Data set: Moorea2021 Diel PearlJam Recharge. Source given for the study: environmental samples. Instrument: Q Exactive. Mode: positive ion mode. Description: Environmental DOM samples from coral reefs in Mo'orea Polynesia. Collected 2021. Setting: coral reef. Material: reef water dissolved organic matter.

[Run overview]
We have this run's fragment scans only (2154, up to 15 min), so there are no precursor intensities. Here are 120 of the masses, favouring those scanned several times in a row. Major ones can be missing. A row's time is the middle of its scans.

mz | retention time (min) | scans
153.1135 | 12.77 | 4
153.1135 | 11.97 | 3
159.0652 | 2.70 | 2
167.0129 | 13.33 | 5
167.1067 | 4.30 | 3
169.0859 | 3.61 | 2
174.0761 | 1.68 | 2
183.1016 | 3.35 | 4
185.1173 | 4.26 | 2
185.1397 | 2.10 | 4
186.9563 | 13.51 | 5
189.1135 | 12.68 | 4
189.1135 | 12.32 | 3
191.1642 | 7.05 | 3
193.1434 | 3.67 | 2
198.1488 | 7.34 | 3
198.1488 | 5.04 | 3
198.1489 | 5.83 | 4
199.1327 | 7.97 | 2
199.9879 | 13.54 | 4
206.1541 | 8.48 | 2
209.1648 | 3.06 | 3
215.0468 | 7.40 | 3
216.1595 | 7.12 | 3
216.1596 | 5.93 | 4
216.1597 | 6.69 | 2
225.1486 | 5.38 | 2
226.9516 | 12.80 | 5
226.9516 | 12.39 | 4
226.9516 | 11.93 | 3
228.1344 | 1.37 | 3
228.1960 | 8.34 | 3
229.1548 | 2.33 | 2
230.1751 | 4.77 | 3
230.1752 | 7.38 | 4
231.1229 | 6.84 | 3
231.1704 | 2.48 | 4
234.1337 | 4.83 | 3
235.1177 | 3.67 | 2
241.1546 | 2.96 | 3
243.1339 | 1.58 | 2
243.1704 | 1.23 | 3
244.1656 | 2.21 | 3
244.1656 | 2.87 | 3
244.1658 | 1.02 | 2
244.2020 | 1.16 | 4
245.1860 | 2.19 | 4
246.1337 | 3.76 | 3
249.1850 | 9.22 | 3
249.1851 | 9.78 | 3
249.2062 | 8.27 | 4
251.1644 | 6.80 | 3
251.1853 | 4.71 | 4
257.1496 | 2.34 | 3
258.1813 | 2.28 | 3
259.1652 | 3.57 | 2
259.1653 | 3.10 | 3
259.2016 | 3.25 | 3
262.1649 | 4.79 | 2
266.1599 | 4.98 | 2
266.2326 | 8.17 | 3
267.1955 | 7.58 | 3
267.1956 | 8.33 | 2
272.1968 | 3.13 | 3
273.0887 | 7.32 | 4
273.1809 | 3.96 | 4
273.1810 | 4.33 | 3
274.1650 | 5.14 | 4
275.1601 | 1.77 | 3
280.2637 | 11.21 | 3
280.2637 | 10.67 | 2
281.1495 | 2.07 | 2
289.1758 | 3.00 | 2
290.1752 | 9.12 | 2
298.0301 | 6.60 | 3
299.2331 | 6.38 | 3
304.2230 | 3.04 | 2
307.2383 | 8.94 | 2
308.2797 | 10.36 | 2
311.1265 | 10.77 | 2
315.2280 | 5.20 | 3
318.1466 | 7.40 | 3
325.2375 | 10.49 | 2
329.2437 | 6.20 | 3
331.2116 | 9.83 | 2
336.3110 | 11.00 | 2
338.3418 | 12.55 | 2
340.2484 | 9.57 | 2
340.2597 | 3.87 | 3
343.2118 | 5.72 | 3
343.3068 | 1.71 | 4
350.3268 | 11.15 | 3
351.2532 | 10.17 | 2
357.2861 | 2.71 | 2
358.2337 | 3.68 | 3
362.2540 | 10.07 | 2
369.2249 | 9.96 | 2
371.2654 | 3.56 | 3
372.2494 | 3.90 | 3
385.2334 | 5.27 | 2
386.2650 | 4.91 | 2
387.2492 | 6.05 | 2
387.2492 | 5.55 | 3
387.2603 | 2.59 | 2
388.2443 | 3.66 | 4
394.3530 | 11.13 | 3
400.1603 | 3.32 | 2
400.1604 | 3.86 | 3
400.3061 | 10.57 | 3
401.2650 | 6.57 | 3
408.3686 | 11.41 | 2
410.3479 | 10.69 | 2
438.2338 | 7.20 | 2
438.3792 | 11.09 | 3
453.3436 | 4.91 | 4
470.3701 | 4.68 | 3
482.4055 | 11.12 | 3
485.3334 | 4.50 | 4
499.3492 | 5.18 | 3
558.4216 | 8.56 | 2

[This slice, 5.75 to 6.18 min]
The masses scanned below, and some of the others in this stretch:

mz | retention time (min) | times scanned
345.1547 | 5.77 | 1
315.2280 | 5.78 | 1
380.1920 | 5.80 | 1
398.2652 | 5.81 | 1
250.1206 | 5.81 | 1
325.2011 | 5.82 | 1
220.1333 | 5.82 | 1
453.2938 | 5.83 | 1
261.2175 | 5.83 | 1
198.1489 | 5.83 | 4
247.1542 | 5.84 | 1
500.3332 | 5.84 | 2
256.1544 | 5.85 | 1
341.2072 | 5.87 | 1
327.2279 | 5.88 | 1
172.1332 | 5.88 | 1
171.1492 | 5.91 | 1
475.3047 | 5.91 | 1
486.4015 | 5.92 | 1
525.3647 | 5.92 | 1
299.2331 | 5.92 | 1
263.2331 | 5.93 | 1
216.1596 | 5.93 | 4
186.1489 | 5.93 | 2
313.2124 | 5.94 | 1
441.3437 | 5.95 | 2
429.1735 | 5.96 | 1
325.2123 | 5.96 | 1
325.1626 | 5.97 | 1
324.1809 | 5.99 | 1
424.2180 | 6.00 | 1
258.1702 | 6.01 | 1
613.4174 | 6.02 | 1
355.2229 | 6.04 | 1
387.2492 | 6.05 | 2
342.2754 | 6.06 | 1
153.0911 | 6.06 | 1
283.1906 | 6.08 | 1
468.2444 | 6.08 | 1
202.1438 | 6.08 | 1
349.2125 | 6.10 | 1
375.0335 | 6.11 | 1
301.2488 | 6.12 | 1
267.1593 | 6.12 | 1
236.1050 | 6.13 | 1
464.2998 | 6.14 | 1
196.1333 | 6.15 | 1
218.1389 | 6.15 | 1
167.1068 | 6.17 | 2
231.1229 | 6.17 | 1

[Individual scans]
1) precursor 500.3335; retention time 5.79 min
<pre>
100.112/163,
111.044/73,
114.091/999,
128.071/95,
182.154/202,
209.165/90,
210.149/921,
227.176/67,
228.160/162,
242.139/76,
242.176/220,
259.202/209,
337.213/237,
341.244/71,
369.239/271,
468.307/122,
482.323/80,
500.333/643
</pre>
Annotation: Ion C25H46N3O7+, likely [M+H]+ of C25H45N3O7; structure open. Likely class: Fatty Acyls.
Peak formulas, by exact mass:
500.333 C25H46N3O7+ precursor
482.323 C25H44N3O6+ loss of H2O
468.307 C24H42N3O6+ loss of CH4O
369.239 C19H33N2O5+ loss of C6H13NO2
341.244 C18H33N2O4+ loss of C7H13NO3
337.213 C18H29N2O4+ loss of C7H17NO3
259.202 C13H27N2O3+
242.176 C13H24NO3+
242.139 C12H20NO4+
228.160 C12H22NO3+
227.176 C12H23N2O2+
210.149 C12H20NO2+
209.165 C12H21N2O+
182.154 C11H20NO+
128.071 C6H10NO2+
114.091 C6H12NO+
111.044 C6H7O2+
100.112 C6H14N+

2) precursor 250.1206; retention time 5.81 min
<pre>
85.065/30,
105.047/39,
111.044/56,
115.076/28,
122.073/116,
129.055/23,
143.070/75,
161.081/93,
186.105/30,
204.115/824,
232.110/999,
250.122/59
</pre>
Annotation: Ion C11H21ClNO3+, likely [M+H]+ of C11H20ClNO3; structure open. Likely class: Fatty Acyls.
Ranked candidates for C11H20ClNO3 [M+H]+:
O=C(O)CCCCC(=O)NCCCCCCl (in silico): 21%
other: 79%
Peak formulas, by exact mass:
250.122 C11H21ClNO3+ precursor
232.110 C11H19ClNO2+ loss of H2O
204.115 C10H19ClNO+ loss of CH2O2
143.070 C7H11O3+ loss of C4H10ClN
122.073 C5H13ClN+ loss of C6H8O3
111.044 C6H7O2+

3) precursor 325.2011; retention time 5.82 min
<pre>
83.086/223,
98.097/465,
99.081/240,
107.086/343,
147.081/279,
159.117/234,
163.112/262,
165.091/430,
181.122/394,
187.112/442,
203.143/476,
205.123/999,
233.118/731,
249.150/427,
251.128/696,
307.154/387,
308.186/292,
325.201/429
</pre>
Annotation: The ion is C18H29O5+.
Peak formulas, by exact mass:
325.201 C18H29O5+ precursor
251.128 C14H19O4+ loss of C4H10O
249.150 C15H21O3+ loss of C3H8O2
205.123 C13H17O2+ loss of C5H12O3
203.143 C14H19O+ loss of C4H10O4
181.122 C11H17O2+ loss of C7H12O3
165.091 C10H13O2+ loss of C8H16O3
163.112 C11H15O+ loss of C7H14O4
159.117 C12H15+ loss of C6H14O5
147.081 C10H11O+ loss of C8H18O4
107.086 C8H11+
99.081 C6H11O+
83.086 C6H11+

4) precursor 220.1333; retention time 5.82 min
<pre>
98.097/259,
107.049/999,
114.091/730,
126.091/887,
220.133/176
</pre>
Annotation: Ion C13H18NO2+, likely [M+H]+ of C13H17NO2; structure open.
Peak formulas, by exact mass:
220.133 C13H18NO2+ precursor
126.091 C7H12NO+ loss of C6H6O
114.091 C6H12NO+ loss of C7H6O
107.049 C7H7O+ loss of C6H11NO
98.097 C6H12N+ loss of C7H6O2

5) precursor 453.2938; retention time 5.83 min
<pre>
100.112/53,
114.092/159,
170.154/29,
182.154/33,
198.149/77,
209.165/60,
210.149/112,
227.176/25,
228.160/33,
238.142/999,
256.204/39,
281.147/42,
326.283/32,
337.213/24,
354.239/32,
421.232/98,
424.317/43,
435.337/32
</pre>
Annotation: Ion C22H42N2NaO6+, likely [2M+Na]+ of C11H21NO3; structure open. Likely class: Fatty Acyls. This ion alone may not settle the call.
Peak formulas, by exact mass:
281.147 C12H22N2NaO4+ loss of C10H20O2
238.142 C11H21NNaO3+
210.149 C12H20NO2+
209.165 C12H21N2O+
198.149 C11H20NO2+
114.092 C6H12NO+
100.112 C6H14N+

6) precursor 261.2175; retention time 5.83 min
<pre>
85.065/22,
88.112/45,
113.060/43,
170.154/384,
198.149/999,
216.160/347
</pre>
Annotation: The ion is C13H29N2O3+.
Peak formulas, by exact mass:
216.160 C11H22NO3+ loss of C2H7N
198.149 C11H20NO2+
170.154 C10H20NO+ loss of C3H9NO2
113.060 C6H9O2+
88.112 C5H14N+ loss of C8H15NO3

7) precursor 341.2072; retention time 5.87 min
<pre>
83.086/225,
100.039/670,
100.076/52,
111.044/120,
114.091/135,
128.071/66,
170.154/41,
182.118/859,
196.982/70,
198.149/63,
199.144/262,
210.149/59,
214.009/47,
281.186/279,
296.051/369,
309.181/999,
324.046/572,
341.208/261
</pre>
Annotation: The ion is C17H29N2O5+.
Peak formulas, by exact mass:
341.208 C17H29N2O5+ precursor
309.181 C16H25N2O4+ loss of CH4O
281.186 C15H25N2O3+ loss of C2H4O2
210.149 C12H20NO2+ loss of C5H9NO3
199.144 C10H19N2O2+ loss of C7H10O3
198.149 C11H20NO2+ loss of C6H9NO3
182.118 C10H16NO2+ loss of C7H13NO3
170.154 C10H20NO+ loss of C7H9NO4
128.071 C6H10NO2+
114.091 C6H12NO+
111.044 C6H7O2+
100.076 C5H10NO+
100.039 C4H6NO2+
83.086 C6H11+

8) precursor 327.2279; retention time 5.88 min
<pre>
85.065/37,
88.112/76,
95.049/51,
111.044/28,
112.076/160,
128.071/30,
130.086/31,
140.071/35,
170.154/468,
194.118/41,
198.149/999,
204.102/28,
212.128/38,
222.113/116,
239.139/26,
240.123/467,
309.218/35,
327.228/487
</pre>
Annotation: The ion is C17H31N2O4+.
Peak formulas, by exact mass:
327.228 C17H31N2O4+ precursor
240.123 C12H18NO4+ loss of C5H13N
198.149 C11H20NO2+ loss of C6H11NO2
194.118 C11H16NO2+ loss of C6H15NO2
170.154 C10H20NO+ loss of C7H11NO3
112.076 C6H10NO+
95.049 C6H7O+
88.112 C5H14N+

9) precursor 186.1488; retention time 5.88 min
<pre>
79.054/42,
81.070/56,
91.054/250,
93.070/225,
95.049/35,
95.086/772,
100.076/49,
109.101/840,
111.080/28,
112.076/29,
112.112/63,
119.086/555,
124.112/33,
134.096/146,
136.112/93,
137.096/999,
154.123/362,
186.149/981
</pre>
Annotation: The ion is C10H20NO2+.
Peak formulas, by exact mass:
186.149 C10H20NO2+ precursor
154.123 C9H16NO+ loss of CH4O
137.096 C9H13O+
136.112 C9H14N+
134.096 C9H12N+
119.086 C9H11+
112.112 C7H14N+ loss of C3H6O2
109.101 C8H13+ loss of C2H7NO2
100.076 C5H10NO+ loss of C5H10O
95.086 C7H11+ loss of C3H9NO2
93.070 C7H9+
91.054 C7H7+
81.070 C6H9+ loss of C4H11NO2
79.054 C6H7+

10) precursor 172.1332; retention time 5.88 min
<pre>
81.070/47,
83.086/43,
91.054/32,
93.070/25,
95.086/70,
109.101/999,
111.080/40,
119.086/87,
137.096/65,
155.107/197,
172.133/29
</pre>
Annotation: Ion C9H18NO2+, likely [M+NH4]+ of C9H14O2; structure open.
Peak formulas, by exact mass:
172.133 C9H18NO2+ precursor
155.107 C9H15O2+ loss of NH3
137.096 C9H13O+ loss of H2O + NH3
119.086 C9H11+ loss of 2 H2O + NH3
111.080 C7H11O+ loss of C2H7NO
109.101 C8H13+ loss of CH5NO2
95.086 C7H11+ loss of C2H7NO2
83.086 C6H11+ loss of C3H7NO2
81.070 C6H9+ loss of C3H9NO2

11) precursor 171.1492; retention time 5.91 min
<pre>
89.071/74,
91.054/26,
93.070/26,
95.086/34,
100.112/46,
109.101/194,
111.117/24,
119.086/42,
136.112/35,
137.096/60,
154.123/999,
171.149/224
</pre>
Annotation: Ion C9H19N2O+, likely [M+H]+ of C9H18N2O; structure open.
Ranked candidates for C9H18N2O [M+H]+:
2-[1-(aminomethyl)cyclohexyl]acetamide, NCC1(CC(N)=O)CCCCC1: 18%
7-(3-aminopropyl)azepan-2-one, NCCCC1CCCCC(=O)N1: 3%
other: 79%
Peak formulas, by exact mass:
171.149 C9H19N2O+ precursor
154.123 C9H16NO+ loss of NH3
109.101 C8H13+ loss of CH6N2O
100.112 C6H14N+ loss of C3H5NO
89.071 C3H9N2O+ loss of C6H10

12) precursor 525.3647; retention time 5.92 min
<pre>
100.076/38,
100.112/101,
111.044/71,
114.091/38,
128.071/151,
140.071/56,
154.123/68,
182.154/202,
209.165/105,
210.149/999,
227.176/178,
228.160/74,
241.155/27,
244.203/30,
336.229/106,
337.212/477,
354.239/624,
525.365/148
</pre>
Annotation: Ion C27H49N4O6+, likely [M+H]+ of C27H48N4O6; structure open.
Peak formulas, by exact mass:
525.365 C27H49N4O6+ precursor
354.239 C18H32N3O4+ loss of C9H17NO2
337.212 C18H29N2O4+ loss of C9H20N2O2
336.229 C18H30N3O3+ loss of C9H19NO3
228.160 C12H22NO3+
227.176 C12H23N2O2+
210.149 C12H20NO2+
209.165 C12H21N2O+
182.154 C11H20NO+
154.123 C9H16NO+
140.071 C7H10NO2+
128.071 C6H10NO2+
111.044 C6H7O2+
100.112 C6H14N+

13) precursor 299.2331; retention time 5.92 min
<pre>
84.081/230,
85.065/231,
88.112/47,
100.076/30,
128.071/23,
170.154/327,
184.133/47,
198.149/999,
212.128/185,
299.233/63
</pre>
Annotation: Ion C16H31N2O3+, likely [M+H]+ of C16H30N2O3; structure open.
Peak formulas, by exact mass:
299.233 C16H31N2O3+ precursor
212.128 C11H18NO3+ loss of C5H13N
198.149 C11H20NO2+ loss of C5H11NO
184.133 C10H18NO2+ loss of C6H13NO
170.154 C10H20NO+ loss of C6H11NO2
88.112 C5H14N+
85.065 C5H9O+
84.081 C5H10N+

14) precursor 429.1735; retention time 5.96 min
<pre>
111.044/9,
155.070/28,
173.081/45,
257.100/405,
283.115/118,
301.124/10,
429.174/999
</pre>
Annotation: Tentatively O=C(O)CCCCC(=O)OCCOCCOCCOC(=O)CCCCC(=O)O or a related isomer (C18H30O10, [M+Na]+). Likely class: Carboxylic acids and derivatives.
Ranked candidates for C18H30O10 [M+Na]+:
O=C(O)CCCCC(=O)OCCOCCOCCOC(=O)CCCCC(=O)O: 38%
other: 62%
Peak formulas, by exact mass:
429.174 C18H30NaO10+ precursor
283.115 C12H20NaO6+ loss of C6H10O4
257.100 C10H18NaO6+ loss of C8H12O4
173.081 C8H13O4+
155.070 C8H11O3+

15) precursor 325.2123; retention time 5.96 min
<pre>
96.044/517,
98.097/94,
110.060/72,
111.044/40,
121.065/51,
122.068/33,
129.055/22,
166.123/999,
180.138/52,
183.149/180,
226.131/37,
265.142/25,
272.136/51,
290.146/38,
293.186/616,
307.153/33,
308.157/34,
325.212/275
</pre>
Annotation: The ion is C17H29N2O4+.
Peak formulas, by exact mass:
325.212 C17H29N2O4+ precursor
293.186 C16H25N2O3+ loss of CH4O
183.149 C10H19N2O+ loss of C7H10O3
180.138 C11H18NO+ loss of C6H11NO3
166.123 C10H16NO+ loss of C7H13NO3
121.065 C8H9O+
110.060 C6H8NO+
98.097 C6H12N+
96.044 C5H6NO+

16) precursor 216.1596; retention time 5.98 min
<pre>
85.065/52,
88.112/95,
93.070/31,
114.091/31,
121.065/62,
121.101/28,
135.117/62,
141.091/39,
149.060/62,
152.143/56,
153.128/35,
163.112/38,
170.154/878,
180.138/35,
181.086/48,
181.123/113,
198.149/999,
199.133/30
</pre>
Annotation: Ion C11H22NO3+, likely [M+H]+ of C11H21NO3; structure open. Likely class: Fatty Acyls.
Ranked candidates for C11H21NO3 [M+H]+:
6-oxo-6-(pentylamino)hexanoic acid, CCCCCNC(=O)CCCCC(=O)O: 39%
6-(3-methylbutylamino)-6-oxohexanoic acid, CC(C)CCNC(=O)CCCCC(=O)O: 19%
6-(2-methylbutylamino)-6-oxohexanoic acid, CCC(C)CNC(=O)CCCCC(=O)O: 9%
other: 33%
Peak formulas, by exact mass:
198.149 C11H20NO2+ loss of H2O
181.123 C11H17O2+ loss of H2O + NH3
170.154 C10H20NO+ loss of CH2O2
152.143 C10H18N+ loss of CH2O2 + H2O
135.117 C10H15+
121.065 C8H9O+
88.112 C5H14N+ loss of C6H8O3
85.065 C5H9O+ loss of C6H13NO2

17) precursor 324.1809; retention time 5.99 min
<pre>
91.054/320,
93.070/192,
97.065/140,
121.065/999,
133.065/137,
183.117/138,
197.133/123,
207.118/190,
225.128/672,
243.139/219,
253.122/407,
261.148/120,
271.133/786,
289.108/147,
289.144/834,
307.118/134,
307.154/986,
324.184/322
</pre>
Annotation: The ion is C17H26NO5+.
Peak formulas, by exact mass:
324.184 C17H26NO5+ precursor
307.154 C17H23O5+ loss of NH3
289.144 C17H21O4+ loss of H2O + NH3
271.133 C17H19O3+ loss of 2 H2O + NH3
261.148 C16H21O3+ loss of CH5NO2
253.122 C17H17O2+
243.139 C16H19O2+
225.128 C16H17O+
207.118 C16H15+
197.133 C15H17+
183.117 C14H15+
133.065 C9H9O+ loss of C8H17NO4
121.065 C8H9O+
97.065 C6H9O+
93.070 C7H9+
91.054 C7H7+

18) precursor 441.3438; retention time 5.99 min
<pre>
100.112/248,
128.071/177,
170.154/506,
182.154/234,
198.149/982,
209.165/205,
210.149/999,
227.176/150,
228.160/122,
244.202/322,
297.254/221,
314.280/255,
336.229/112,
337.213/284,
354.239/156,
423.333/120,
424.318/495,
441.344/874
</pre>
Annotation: Ion C23H45N4O4+, likely [M+H]+ of C23H44N4O4; structure open.
Peak formulas, by exact mass:
441.344 C23H45N4O4+ precursor
424.318 C23H42N3O4+ loss of NH3
423.333 C23H43N4O3+ loss of H2O
354.239 C18H32N3O4+ loss of C5H13N
314.280 C17H36N3O2+ loss of C6H9NO2
297.254 C17H33N2O2+ loss of C6H12N2O2
244.202 C12H26N3O2+ loss of C11H19NO2
228.160 C12H22NO3+
227.176 C12H23N2O2+
210.149 C12H20NO2+
209.165 C12H21N2O+
198.149 C11H20NO2+
182.154 C11H20NO+
170.154 C10H20NO+
128.071 C6H10NO2+
100.112 C6H14N+

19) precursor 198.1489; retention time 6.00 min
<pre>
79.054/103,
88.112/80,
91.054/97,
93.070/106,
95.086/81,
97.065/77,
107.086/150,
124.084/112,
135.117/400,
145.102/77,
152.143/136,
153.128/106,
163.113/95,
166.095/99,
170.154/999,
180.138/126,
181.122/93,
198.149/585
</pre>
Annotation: Comes out with scan 5, and the two masses fit one molecule, C11H21NO3, as [2M+Na]+ there and [M+H-H2O]+ here. So this ion is probably C11H20NO2+.
Peak formulas, by exact mass:
198.149 C11H20NO2+ precursor
181.122 C11H17O2+ loss of NH3
180.138 C11H18NO+ loss of H2O
170.154 C10H20NO+ loss of CO
163.113 C11H15O+ loss of H2O + NH3
153.128 C10H17O+ loss of CH3NO
152.143 C10H18N+ loss of CH2O2
145.102 C11H13+ loss of 2 H2O + NH3
135.117 C10H15+ loss of CH5NO2
107.086 C8H11+ loss of C3H9NO2
97.065 C6H9O+ loss of C5H11NO
95.086 C7H11+ loss of C4H9NO2
93.070 C7H9+ loss of C4H11NO2
91.054 C7H7+
88.112 C5H14N+ loss of C6H6O2
79.054 C6H7+ loss of C5H13NO2

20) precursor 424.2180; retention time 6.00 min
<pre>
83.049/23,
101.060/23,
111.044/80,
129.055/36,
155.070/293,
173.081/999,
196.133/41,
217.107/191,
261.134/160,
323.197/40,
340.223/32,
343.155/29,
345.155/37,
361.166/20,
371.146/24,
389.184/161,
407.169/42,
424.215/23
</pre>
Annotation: Comes out with scan 14, and together they fit one molecule, C18H30O10, as [M+Na]+ there and [M+NH4]+ here. The ion is then C18H34NO10+.
Ranked candidates for C18H30O10 [M+NH4]+:
O=C(O)CCCCC(=O)OCCOCCOCCOC(=O)CCCCC(=O)O: 30%
O=C(CCCCC(=O)OCCOC(=O)CCCCC(=O)OCCO)OCCO: 5%
O=C(O)CCCCC(=O)OCCOCCOC(=O)CCCCC(=O)OCCO (in silico): 3%
other: 62%
Peak formulas, by exact mass:
424.215 C18H34NO10+ precursor
261.134 C12H21O6+ loss of C6H13NO4
217.107 C10H17O5+
196.133 C11H18NO2+
173.081 C8H13O4+
155.070 C8H11O3+
111.044 C6H7O2+

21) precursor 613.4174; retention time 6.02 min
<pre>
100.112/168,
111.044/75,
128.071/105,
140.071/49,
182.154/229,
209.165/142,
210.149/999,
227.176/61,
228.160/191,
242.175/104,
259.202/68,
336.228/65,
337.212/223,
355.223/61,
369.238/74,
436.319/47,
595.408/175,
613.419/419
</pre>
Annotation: Ion C31H57N4O8+, likely [M+H]+ of C31H56N4O8; structure open. Likely class: Fatty Acyls.
Peak formulas, by exact mass:
613.419 C31H57N4O8+ precursor
595.408 C31H55N4O7+ loss of H2O
369.238 C19H33N2O5+
355.223 C18H31N2O5+
337.212 C18H29N2O4+
336.228 C18H30N3O3+
259.202 C13H27N2O3+
242.175 C13H24NO3+
228.160 C12H22NO3+
227.176 C12H23N2O2+
210.149 C12H20NO2+
209.165 C12H21N2O+
182.154 C11H20NO+
140.071 C7H10NO2+
128.071 C6H10NO2+
111.044 C6H7O2+
100.112 C6H14N+

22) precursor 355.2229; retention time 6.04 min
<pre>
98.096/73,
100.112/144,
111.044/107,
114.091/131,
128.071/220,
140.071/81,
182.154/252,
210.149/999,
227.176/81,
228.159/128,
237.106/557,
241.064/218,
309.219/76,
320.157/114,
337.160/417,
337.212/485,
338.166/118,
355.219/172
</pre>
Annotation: The ion is C18H31N2O5+.
Ranked candidates for C18H32N2O6 [M+H-H2O]+:
O=C(O)CCCCC(=O)NCCCCCCNC(=O)CCCCC(=O)O: 18%
other: 82%
Peak formulas, by exact mass:
355.219 C18H31N2O5+ precursor
337.212 C18H29N2O4+ loss of H2O
228.159 C12H22NO3+ loss of C6H9NO2
227.176 C12H23N2O2+ loss of C6H8O3
210.149 C12H20NO2+ loss of C6H11NO3
182.154 C11H20NO+ loss of C7H11NO4
140.071 C7H10NO2+
128.071 C6H10NO2+
114.091 C6H12NO+
111.044 C6H7O2+
100.112 C6H14N+
98.096 C6H12N+

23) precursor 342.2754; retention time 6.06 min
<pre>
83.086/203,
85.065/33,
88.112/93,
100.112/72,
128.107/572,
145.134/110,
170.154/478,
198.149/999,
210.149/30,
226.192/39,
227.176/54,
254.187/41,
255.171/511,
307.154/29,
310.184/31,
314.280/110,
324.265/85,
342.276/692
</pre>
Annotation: The ion is C18H36N3O3+.
Peak formulas, by exact mass:
342.276 C18H36N3O3+ precursor
324.265 C18H34N3O2+ loss of H2O
314.280 C17H36N3O2+ loss of CO
255.171 C13H23N2O3+ loss of C5H13N
254.187 C13H24N3O2+ loss of C5H12O
227.176 C12H23N2O2+ loss of C6H13NO
198.149 C11H20NO2+ loss of C7H16N2O
170.154 C10H20NO+ loss of C8H16N2O2
145.134 C7H17N2O+ loss of C11H19NO2
128.107 C7H14NO+
100.112 C6H14N+
88.112 C5H14N+
83.086 C6H11+

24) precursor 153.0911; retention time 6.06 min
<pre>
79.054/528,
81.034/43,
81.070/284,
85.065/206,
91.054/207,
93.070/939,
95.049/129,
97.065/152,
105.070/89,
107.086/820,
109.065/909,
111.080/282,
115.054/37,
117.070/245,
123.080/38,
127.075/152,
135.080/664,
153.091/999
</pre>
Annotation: The ion is C9H13O2+.
Peak formulas, by exact mass:
153.091 C9H13O2+ precursor
135.080 C9H11O+ loss of H2O
127.075 C7H11O2+ loss of C2H2
123.080 C8H11O+ loss of CH2O
117.070 C9H9+ loss of 2 H2O
111.080 C7H11O+ loss of C2H2O
109.065 C7H9O+ loss of C2H4O
107.086 C8H11+ loss of CH2O2
105.070 C8H9+ loss of CH4O2
97.065 C6H9O+ loss of C3H4O
95.049 C6H7O+ loss of C3H6O
93.070 C7H9+ loss of C2H4O2
91.054 C7H7+ loss of C2H6O2
85.065 C5H9O+ loss of C4H4O
81.070 C6H9+ loss of C3H4O2
81.034 C5H5O+ loss of C4H8O
79.054 C6H7+ loss of C3H6O2

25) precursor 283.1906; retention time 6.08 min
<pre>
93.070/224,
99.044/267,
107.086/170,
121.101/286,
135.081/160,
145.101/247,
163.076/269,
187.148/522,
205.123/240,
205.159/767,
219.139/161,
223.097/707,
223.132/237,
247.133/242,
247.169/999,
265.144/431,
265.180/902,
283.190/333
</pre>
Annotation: Ion C16H27O4+, likely [M+H]+ of C16H26O4; structure open.
Peak formulas, by exact mass:
283.190 C16H27O4+ precursor
265.180 C16H25O3+ loss of H2O
247.169 C16H23O2+ loss of 2 H2O
219.139 C14H19O2+
205.159 C14H21O+ loss of C2H6O3
205.123 C13H17O2+
187.148 C14H19+
145.101 C11H13+
135.081 C9H11O+ loss of C7H16O3
121.101 C9H13+ loss of C7H14O4
107.086 C8H11+ loss of C8H16O4
99.044 C5H7O2+ loss of C11H20O2
93.070 C7H9+ loss of C9H18O4

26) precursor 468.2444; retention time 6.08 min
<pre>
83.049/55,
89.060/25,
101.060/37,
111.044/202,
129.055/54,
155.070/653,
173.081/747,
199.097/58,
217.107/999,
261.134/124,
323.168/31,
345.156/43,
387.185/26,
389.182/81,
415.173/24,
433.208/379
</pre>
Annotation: Ion C20H38NO11+, likely [M+NH4]+ of C20H34O11; structure open.
Ranked candidates for C20H34O11 [M+NH4]+:
O=C(O)CCCCC(=O)OCCOCCOCCOCCOC(=O)CCCCC(=O)O: 7%
O=C(CCCCC(=O)OCCOCCOC(=O)CCCCC(=O)OCCO)OCCO (in silico): 5%
other: 88%
Peak formulas, by exact mass:
433.208 C20H33O10+ loss of H2O + NH3
389.182 C18H29O9+
261.134 C12H21O6+
217.107 C10H17O5+
199.097 C10H15O4+
173.081 C8H13O4+
155.070 C8H11O3+
129.055 C6H9O3+
111.044 C6H7O2+
83.049 C5H7O+

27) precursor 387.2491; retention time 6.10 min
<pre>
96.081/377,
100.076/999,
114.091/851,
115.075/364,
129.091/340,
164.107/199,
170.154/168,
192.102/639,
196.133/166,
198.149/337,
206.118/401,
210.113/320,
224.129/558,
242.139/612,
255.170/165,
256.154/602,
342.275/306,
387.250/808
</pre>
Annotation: Ion C19H35N2O6+, likely [M+H]+ of C19H34N2O6; structure open.
Peak formulas, by exact mass:
387.250 C19H35N2O6+ precursor
256.154 C13H22NO4+ loss of C6H13NO2
255.170 C13H23N2O3+ loss of C6H12O3
242.139 C12H20NO4+ loss of C7H15NO2
224.129 C12H18NO3+ loss of C7H17NO3
210.113 C11H16NO3+ loss of C8H19NO3
206.118 C12H16NO2+
198.149 C11H20NO2+ loss of C8H15NO4
196.133 C11H18NO2+ loss of C8H17NO4
192.102 C11H14NO2+
170.154 C10H20NO+
164.107 C10H14NO+
129.091 C7H13O2+
115.075 C6H11O2+
114.091 C6H12NO+
100.076 C5H10NO+
96.081 C6H10N+

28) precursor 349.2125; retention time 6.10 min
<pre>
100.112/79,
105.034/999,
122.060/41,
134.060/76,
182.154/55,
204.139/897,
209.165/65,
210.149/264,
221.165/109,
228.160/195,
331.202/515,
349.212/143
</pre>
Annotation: Ion C19H29N2O4+, likely [M+H]+ of C19H28N2O4; structure open.
Ranked candidates for C19H28N2O4 [M+H]+:
O=C(O)CCCCC(=O)NCCCCCCNC(=O)c1ccccc1 (in silico): 15%
other: 85%
Peak formulas, by exact mass:
349.212 C19H29N2O4+ precursor
331.202 C19H27N2O3+ loss of H2O
228.160 C12H22NO3+ loss of C7H7NO
221.165 C13H21N2O+ loss of C6H8O3
210.149 C12H20NO2+ loss of C7H9NO2
209.165 C12H21N2O+ loss of C7H8O3
204.139 C13H18NO+ loss of C6H11NO3
182.154 C11H20NO+ loss of C8H9NO3
134.060 C8H8NO+
122.060 C7H8NO+
105.034 C7H5O+
100.112 C6H14N+

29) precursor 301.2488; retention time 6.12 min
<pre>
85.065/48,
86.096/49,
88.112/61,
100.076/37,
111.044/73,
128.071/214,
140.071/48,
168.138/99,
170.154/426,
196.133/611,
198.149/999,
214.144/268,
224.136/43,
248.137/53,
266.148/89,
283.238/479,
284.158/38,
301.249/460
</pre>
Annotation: Ion C16H33N2O3+, likely [M+H]+ of C16H32N2O3; structure open.
Peak formulas, by exact mass:
301.249 C16H33N2O3+ precursor
283.238 C16H31N2O2+ loss of H2O
214.144 C11H20NO3+ loss of C5H13N
198.149 C11H20NO2+ loss of C5H13NO
170.154 C10H20NO+ loss of C6H13NO2
168.138 C10H18NO+ loss of C6H15NO2
140.071 C7H10NO2+
128.071 C6H10NO2+ loss of C10H23NO
111.044 C6H7O2+
88.112 C5H14N+
86.096 C5H12N+
85.065 C5H9O+

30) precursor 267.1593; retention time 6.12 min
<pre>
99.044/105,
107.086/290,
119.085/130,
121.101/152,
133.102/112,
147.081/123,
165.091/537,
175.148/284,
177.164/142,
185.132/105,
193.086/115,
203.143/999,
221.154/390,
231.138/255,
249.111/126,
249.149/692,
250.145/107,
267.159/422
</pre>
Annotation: The ion is C15H23O4+. Likely class: Prenol lipids.
Peak formulas, by exact mass:
267.159 C15H23O4+ precursor
249.149 C15H21O3+ loss of H2O
231.138 C15H19O2+ loss of 2 H2O
221.154 C14H21O2+ loss of CH2O2
203.143 C14H19O+ loss of CH2O2 + H2O
193.086 C11H13O3+ loss of C4H10O
185.132 C14H17+
177.164 C13H21+ loss of C2H2O4
175.148 C13H19+ loss of C2H4O4
165.091 C10H13O2+ loss of C5H10O2
147.081 C10H11O+ loss of C5H12O3
133.102 C10H13+ loss of C5H10O4
121.101 C9H13+ loss of C6H10O4
119.085 C9H11+ loss of C6H12O4
107.086 C8H11+ loss of C7H12O4
99.044 C5H7O2+ loss of C10H16O2

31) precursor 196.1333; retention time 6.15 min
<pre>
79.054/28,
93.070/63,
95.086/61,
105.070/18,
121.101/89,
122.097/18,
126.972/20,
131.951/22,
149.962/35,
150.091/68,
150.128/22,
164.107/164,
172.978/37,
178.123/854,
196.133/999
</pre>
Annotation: The ion is C11H18NO2+.
Peak formulas, by exact mass:
196.133 C11H18NO2+ precursor
178.123 C11H16NO+ loss of H2O
164.107 C10H14NO+ loss of CH4O
150.091 C9H12NO+ loss of C2H6O
121.101 C9H13+ loss of C2H5NO2
95.086 C7H11+ loss of C4H7NO2
93.070 C7H9+ loss of C4H9NO2

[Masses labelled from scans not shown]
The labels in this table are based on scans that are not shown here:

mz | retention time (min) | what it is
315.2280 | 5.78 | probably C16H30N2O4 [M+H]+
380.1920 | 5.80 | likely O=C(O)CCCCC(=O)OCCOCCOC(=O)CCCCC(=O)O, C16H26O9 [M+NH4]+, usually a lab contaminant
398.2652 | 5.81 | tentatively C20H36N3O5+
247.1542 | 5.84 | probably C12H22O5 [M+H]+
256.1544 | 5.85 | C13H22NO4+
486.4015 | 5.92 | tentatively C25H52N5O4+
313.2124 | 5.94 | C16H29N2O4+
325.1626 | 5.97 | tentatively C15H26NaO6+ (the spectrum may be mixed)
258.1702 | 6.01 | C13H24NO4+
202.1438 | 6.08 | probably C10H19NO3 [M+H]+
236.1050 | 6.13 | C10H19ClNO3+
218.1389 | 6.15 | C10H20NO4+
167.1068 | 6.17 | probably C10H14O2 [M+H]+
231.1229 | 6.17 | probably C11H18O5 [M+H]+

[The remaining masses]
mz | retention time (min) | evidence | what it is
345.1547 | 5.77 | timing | probably [M+H-H2O]+ of the molecule that gives 380.1920 (likely O=C(O)CCCCC(=O)OCCOCCOC(=O)CCCCC(=O)O), usually a lab contaminant
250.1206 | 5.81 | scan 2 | probably C11H20ClNO3 [M+H]+
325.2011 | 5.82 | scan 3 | C18H29O5+
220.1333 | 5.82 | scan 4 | probably C13H17NO2 [M+H]+
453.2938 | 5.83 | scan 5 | probably C11H21NO3 [2M+Na]+
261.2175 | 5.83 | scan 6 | C13H29N2O3+
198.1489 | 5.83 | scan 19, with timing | probably [M+H-H2O]+ of the molecule that gives 453.2938 (C11H21NO3)
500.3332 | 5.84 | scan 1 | probably C25H45N3O7 [M+H]+
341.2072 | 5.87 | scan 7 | C17H29N2O5+
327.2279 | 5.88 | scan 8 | C17H31N2O4+
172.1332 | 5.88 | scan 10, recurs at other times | probably C9H14O2 [M+NH4]+ (perhaps background, or a peak's tail)
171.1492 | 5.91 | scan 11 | probably C9H18N2O [M+H]+
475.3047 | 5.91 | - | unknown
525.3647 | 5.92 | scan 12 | probably C27H48N4O6 [M+H]+
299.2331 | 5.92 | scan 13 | probably C16H30N2O3 [M+H]+
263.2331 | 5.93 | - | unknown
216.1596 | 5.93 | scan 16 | probably C11H21NO3 [M+H]+
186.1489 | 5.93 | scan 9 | C10H20NO2+
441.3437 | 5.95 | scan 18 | probably C23H44N4O4 [M+H]+
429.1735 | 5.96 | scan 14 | tentatively O=C(O)CCCCC(=O)OCCOCCOCCOC(=O)CCCCC(=O)O or an isomer, C18H30O10 [M+Na]+, usually a lab contaminant
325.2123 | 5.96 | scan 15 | C17H29N2O4+
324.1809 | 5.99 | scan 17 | C17H26NO5+
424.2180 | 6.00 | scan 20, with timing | probably [M+NH4]+ of the molecule that gives 429.1735 (tentatively O=C(O)CCCCC(=O)OCCOCCOCCOC(=O)CCCCC(=O)O or an isomer), usually a lab contaminant
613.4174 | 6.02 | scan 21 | probably C31H56N4O8 [M+H]+
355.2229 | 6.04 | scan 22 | C18H31N2O5+
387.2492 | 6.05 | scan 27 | probably C19H34N2O6 [M+H]+
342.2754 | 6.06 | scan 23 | C18H36N3O3+
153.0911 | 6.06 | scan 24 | C9H13O2+
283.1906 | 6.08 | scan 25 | probably C16H26O4 [M+H]+
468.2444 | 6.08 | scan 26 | probably C20H34O11 [M+NH4]+
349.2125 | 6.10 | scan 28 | probably C19H28N2O4 [M+H]+
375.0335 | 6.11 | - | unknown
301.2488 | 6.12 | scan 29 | probably C16H32N2O3 [M+H]+
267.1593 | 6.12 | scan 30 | C15H23O4+
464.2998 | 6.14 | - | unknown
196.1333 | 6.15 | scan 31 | C11H18NO2+

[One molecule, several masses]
- At 5.80 min, 2 masses probably come from one molecule, likely O=C(O)CCCCC(=O)OCCOCCOC(=O)CCCCC(=O)O (C16H26O9), usually a lab contaminant: 380.1920 [M+NH4]+ and 345.1547 [M+H-H2O]+.
- At 5.83 min, 2 masses probably come from one molecule, C11H21NO3: 453.2938 [2M+Na]+ and 198.1489 [M+H-H2O]+.
- At 5.96 min, 2 masses probably come from one molecule, tentatively O=C(O)CCCCC(=O)OCCOCCOCCOC(=O)CCCCC(=O)O or an isomer (C18H30O10), usually a lab contaminant: 429.1735 [M+Na]+ and 424.2180 [M+NH4]+.